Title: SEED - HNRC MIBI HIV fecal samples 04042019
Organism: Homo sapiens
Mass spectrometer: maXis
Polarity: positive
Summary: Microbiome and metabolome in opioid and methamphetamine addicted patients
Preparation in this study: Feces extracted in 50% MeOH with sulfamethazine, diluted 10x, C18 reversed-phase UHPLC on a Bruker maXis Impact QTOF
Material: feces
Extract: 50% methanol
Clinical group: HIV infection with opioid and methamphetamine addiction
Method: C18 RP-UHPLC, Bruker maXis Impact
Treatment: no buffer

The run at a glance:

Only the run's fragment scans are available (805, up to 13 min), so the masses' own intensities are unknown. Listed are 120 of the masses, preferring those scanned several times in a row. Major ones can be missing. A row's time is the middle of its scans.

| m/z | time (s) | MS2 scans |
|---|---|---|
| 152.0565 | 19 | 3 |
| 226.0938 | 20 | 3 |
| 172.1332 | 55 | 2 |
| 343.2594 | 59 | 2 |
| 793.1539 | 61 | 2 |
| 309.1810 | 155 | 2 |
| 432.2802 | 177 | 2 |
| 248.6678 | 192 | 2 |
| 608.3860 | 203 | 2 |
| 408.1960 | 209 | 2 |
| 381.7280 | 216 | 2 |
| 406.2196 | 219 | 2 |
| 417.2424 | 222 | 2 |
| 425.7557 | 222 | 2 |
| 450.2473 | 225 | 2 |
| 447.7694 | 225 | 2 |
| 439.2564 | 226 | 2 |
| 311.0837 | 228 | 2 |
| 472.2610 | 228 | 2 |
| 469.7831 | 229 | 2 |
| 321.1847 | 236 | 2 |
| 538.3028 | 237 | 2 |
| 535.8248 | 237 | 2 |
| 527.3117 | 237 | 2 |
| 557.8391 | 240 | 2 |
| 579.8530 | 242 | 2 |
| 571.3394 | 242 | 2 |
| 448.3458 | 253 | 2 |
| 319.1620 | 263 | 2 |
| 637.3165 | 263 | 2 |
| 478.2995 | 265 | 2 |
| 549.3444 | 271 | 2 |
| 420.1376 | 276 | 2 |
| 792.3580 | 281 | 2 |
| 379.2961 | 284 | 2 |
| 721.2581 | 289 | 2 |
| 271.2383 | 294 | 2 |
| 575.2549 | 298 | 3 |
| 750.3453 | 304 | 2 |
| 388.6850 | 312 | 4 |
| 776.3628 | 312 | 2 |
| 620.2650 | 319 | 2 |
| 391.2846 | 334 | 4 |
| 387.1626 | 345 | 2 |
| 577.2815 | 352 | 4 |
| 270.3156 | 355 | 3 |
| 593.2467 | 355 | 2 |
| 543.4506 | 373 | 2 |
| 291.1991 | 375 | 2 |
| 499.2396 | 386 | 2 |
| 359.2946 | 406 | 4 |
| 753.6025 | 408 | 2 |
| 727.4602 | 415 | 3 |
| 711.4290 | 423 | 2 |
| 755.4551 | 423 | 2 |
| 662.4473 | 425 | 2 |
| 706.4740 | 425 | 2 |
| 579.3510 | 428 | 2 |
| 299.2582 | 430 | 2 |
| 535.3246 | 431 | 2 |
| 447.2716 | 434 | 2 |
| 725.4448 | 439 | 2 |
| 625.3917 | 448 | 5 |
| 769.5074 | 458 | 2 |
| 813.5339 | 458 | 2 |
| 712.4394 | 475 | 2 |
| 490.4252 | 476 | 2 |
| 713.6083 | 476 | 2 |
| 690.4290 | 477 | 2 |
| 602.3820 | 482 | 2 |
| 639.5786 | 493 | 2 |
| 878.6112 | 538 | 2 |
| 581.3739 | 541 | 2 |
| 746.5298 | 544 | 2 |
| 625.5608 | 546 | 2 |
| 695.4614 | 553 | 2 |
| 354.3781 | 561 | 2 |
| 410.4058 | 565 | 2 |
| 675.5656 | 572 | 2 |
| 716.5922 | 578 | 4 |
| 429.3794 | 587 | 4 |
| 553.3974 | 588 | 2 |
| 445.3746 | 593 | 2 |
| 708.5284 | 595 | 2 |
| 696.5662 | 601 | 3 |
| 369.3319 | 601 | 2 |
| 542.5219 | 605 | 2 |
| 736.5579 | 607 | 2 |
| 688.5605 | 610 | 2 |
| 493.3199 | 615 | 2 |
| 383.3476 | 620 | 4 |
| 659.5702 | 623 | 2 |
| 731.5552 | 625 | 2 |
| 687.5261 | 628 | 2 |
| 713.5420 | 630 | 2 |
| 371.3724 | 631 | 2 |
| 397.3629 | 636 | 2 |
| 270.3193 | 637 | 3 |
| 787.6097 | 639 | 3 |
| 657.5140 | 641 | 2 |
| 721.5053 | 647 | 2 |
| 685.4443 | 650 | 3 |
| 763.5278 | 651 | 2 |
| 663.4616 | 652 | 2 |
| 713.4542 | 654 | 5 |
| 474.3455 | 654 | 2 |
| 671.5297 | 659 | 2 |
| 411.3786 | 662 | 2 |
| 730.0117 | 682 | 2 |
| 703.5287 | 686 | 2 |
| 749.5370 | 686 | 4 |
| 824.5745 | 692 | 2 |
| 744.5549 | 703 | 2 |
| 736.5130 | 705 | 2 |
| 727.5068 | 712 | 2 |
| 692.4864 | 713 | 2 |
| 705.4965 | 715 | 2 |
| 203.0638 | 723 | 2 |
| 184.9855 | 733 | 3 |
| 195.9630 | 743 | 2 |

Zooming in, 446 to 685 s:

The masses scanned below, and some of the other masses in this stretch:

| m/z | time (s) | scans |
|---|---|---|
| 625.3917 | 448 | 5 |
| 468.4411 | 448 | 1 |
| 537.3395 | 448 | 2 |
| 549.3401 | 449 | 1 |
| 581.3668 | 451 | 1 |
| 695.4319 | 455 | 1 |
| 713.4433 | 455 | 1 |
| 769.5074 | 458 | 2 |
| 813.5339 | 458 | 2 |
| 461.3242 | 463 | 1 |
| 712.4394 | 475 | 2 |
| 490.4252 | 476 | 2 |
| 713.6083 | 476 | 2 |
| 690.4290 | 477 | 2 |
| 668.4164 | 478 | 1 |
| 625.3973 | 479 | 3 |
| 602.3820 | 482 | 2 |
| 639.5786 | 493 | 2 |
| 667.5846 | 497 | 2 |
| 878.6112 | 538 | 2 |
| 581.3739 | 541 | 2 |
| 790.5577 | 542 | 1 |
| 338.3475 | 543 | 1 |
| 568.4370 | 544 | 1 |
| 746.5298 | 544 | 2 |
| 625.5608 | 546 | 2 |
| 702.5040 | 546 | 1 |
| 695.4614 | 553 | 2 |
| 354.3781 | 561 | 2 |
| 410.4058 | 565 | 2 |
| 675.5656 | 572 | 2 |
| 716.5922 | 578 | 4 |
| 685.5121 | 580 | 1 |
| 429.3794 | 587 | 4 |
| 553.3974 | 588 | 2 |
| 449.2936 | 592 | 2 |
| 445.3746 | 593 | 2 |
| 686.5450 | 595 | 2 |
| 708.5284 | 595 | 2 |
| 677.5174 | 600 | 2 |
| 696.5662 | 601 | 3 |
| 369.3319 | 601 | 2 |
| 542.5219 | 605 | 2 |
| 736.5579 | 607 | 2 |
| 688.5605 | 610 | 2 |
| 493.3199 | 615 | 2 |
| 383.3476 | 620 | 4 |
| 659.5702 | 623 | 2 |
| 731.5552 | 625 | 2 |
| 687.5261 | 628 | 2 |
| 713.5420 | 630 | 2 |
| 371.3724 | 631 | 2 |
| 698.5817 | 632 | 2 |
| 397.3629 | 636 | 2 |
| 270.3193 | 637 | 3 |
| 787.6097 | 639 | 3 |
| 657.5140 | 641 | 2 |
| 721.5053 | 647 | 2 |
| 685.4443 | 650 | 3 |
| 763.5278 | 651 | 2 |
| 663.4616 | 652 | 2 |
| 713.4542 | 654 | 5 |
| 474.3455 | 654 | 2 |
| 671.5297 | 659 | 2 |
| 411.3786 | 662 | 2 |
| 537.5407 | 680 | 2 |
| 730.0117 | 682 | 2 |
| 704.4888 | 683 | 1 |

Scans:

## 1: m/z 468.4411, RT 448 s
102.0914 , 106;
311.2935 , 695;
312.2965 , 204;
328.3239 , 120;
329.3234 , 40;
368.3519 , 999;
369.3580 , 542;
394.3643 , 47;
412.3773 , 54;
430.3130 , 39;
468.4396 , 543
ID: Tentatively CCCCCCCCCCCCCCCCCC(=O)OCCN1C(C)(C)CC(O)CC1(C)C or a related isomer (C29H57NO3, [M+H]+). Likely class: Fatty Acyls.
Peaks:
102.0914: C5H12NO+
311.2935: C20H39O2+ (loss of C9H19NO)
368.3519: C23H46NO2+ (loss of C6H12O)
412.3773: C25H50NO3+ (loss of C4H8)
468.4396: C29H58NO3+ precursor

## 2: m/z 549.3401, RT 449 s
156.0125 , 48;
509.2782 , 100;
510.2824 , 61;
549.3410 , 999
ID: Ion formula probably C29H50NaO8+. This ion alone may not settle the call.

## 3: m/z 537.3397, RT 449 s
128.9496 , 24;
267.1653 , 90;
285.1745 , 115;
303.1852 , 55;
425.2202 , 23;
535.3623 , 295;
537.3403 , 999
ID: Ion formula probably C28H50NaO8+. This ion alone may not settle the call.

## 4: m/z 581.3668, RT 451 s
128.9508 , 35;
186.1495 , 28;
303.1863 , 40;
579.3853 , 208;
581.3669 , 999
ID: The ion is C30H54NaO9+. This ion alone may not settle the call.

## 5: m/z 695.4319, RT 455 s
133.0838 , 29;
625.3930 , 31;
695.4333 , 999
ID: Ion formula probably C36H64NaO11+. This ion alone may not settle the call.

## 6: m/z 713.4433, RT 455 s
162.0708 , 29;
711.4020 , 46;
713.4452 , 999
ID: Ion formula probably C36H66NaO12+. This ion alone may not settle the call.

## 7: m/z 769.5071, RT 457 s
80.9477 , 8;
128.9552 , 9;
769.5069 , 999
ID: Ion formula probably C40H74NaO12+. This ion alone may not settle the call.

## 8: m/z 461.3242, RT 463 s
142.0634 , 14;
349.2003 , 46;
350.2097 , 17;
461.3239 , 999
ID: Ion formula probably C26H46NaO5+. A better scan would help confirm this.

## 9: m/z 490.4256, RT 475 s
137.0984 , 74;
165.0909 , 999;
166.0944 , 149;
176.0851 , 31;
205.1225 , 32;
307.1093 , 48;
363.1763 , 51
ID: The ion is C31H56NO3+. A better scan would help confirm this.
Structure candidates for C31H52O3 [M+NH4]+, most likely first:
alpha-TOCHOPHERYL ACETATE, CC(=O)Oc1c(C)c(C)c2c(c1C)CCC(C)(CCCC(C)CCCC(C)CCCC(C)C)O2 (17%)
none of these (83%)
Peaks:
165.0909: C10H13O2+

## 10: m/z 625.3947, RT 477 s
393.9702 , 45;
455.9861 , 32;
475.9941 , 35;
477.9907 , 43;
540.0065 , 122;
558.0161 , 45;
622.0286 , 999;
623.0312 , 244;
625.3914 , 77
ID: Ion formula probably C34H57O10+. The call may need more than this one scan. Much of the strong signal is not assigned to this ion.

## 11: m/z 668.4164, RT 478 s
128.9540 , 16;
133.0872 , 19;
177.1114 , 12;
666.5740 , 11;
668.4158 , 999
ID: Ion formula probably C36H62NO8S+. A better scan would help confirm this.

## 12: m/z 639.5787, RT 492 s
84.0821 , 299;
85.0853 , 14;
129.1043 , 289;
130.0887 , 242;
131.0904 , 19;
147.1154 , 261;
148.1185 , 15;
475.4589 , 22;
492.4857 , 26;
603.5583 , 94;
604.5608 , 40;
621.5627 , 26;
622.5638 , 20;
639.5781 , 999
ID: C37H75N4O4+; most likely C37H74N4O4 as [M+H]+. No structure assigned.

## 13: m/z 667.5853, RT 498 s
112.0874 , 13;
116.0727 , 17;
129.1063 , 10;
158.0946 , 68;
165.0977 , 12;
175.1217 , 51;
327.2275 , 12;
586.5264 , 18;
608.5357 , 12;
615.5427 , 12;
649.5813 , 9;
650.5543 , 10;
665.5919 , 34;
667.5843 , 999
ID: C37H75N6O4+; most likely C37H74N6O4 as [M+H]+. No structure assigned.

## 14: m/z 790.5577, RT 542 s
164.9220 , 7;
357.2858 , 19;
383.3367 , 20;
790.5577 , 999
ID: Ion formula probably C42H81NO10P+. A better scan would help confirm this.

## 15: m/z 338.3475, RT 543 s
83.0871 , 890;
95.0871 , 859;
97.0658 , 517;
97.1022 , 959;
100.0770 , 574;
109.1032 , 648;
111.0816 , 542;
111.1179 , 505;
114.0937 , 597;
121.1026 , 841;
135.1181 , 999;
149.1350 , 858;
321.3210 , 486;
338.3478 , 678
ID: Losses from the precursor: NH3 to 321.3210.

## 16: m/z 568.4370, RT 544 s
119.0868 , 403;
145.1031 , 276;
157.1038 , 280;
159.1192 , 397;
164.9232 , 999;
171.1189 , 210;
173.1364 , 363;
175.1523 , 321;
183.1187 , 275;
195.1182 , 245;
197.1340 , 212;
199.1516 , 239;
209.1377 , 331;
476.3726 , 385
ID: Unassigned.

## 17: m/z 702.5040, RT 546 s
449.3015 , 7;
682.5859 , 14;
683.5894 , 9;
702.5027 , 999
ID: Ion formula probably C38H73NO8P+. A better scan would help confirm this.

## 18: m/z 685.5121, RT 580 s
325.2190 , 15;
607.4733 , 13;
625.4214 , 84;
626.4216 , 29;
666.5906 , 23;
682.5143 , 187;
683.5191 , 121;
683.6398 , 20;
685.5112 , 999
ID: Likely inorganic or metal-containing ion.

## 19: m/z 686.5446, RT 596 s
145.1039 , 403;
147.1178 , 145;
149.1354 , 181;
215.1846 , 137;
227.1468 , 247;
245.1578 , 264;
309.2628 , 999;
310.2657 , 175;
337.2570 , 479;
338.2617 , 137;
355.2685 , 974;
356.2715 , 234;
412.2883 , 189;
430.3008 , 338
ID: Unassigned.

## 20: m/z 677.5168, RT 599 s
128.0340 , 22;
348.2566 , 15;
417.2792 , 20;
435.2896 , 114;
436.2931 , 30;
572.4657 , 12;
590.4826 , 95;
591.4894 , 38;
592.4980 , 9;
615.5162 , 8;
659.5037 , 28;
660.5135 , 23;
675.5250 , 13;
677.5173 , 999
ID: Losses from the precursor: H2O to 659.5037. Fragments with one fitting formula: 128.0340 C5H6NO3+.

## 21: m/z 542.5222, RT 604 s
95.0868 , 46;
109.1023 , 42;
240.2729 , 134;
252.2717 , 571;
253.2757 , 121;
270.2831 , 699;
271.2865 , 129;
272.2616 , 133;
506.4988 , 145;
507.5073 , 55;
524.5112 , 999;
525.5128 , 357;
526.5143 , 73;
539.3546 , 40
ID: Losses from the precursor: H2O to 524.5112, 2 H2O to 506.4988.

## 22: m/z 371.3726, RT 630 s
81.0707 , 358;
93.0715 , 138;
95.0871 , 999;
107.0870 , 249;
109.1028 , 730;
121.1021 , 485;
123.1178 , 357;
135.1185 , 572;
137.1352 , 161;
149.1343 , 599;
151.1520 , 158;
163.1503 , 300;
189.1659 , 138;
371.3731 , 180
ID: No confident match or formula.

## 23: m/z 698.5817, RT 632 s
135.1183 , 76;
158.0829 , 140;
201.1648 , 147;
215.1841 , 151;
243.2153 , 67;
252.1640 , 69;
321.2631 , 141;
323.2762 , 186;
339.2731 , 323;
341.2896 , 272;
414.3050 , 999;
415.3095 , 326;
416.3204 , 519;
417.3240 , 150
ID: Not annotated.

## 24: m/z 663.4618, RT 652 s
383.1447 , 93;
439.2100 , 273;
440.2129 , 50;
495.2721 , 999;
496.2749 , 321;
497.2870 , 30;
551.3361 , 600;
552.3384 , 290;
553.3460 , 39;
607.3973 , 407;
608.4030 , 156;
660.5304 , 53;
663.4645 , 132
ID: Losses from the precursor: C4H8 to 607.3973. Ranked ion formulas (unconfirmed): C35H68O9P+, score 0.19.

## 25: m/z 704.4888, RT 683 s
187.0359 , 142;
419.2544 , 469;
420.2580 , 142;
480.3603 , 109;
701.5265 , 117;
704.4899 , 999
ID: Ranked ion formulas (unconfirmed): C37H71NO9P+, score 0.09.

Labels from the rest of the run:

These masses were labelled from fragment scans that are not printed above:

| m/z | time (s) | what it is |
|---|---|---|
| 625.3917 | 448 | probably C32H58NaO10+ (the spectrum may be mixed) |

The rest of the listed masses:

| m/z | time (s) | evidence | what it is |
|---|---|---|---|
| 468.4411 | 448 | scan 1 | tentatively CCCCCCCCCCCCCCCCCC(=O)OCCN1C(C)(C)CC(O)CC1(C)C or an isomer, C29H57NO3 [M+H]+, usually a lab contaminant |
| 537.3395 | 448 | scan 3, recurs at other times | tentatively C28H50NaO8+ (perhaps background, or a peak's tail) |
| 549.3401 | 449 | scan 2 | tentatively C29H50NaO8+ |
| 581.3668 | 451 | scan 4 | probably C30H54NaO9+ |
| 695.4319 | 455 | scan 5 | tentatively C36H64NaO11+ |
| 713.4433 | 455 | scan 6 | tentatively C36H66NaO12+ |
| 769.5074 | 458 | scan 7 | tentatively C40H74NaO12+ |
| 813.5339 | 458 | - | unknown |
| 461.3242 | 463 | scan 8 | tentatively C26H46NaO5+ |
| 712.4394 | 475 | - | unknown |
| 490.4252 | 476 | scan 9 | probably C31H56NO3+ |
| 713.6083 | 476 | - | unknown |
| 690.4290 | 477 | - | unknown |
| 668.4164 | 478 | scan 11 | tentatively C36H62NO8S+ |
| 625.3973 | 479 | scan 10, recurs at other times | tentatively C34H57O10+ (the spectrum may be mixed) (perhaps background, or a peak's tail) |
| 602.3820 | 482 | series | likely a PEG-type polymer or detergent, in a series with steps of C2H4O |
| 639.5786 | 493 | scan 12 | probably C37H74N4O4 [M+H]+ |
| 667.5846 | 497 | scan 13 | probably C37H74N6O4 [M+H]+ |
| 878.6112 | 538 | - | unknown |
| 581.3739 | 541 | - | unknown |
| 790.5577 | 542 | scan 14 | tentatively C42H81NO10P+ |
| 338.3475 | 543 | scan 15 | unknown |
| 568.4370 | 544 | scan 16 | unknown |
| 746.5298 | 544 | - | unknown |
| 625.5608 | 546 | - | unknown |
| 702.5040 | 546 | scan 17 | tentatively C38H73NO8P+ |
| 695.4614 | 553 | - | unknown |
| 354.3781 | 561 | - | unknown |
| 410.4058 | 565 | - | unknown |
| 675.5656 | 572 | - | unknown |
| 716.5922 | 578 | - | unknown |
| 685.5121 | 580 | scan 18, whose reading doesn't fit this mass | unknown |
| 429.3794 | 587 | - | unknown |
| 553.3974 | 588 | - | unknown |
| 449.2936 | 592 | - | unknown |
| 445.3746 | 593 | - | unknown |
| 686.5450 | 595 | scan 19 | unknown |
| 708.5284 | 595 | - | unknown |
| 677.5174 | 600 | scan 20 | unknown |
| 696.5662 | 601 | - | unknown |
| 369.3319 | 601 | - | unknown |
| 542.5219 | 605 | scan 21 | unknown |
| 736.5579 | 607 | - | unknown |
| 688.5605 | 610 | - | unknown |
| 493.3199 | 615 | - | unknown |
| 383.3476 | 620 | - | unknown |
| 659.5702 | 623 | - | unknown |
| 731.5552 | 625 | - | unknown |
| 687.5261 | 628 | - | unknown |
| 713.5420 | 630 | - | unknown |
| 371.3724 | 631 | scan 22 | unknown |
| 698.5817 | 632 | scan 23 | unknown |
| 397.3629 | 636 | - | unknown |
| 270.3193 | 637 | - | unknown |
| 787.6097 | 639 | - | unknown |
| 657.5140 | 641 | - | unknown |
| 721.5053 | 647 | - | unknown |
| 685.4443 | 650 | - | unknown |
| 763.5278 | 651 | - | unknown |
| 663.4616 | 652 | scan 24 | unknown |
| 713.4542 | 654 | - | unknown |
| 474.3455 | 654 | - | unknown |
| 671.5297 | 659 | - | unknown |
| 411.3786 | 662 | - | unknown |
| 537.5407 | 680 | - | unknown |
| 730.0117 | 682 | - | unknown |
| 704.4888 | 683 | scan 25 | unknown |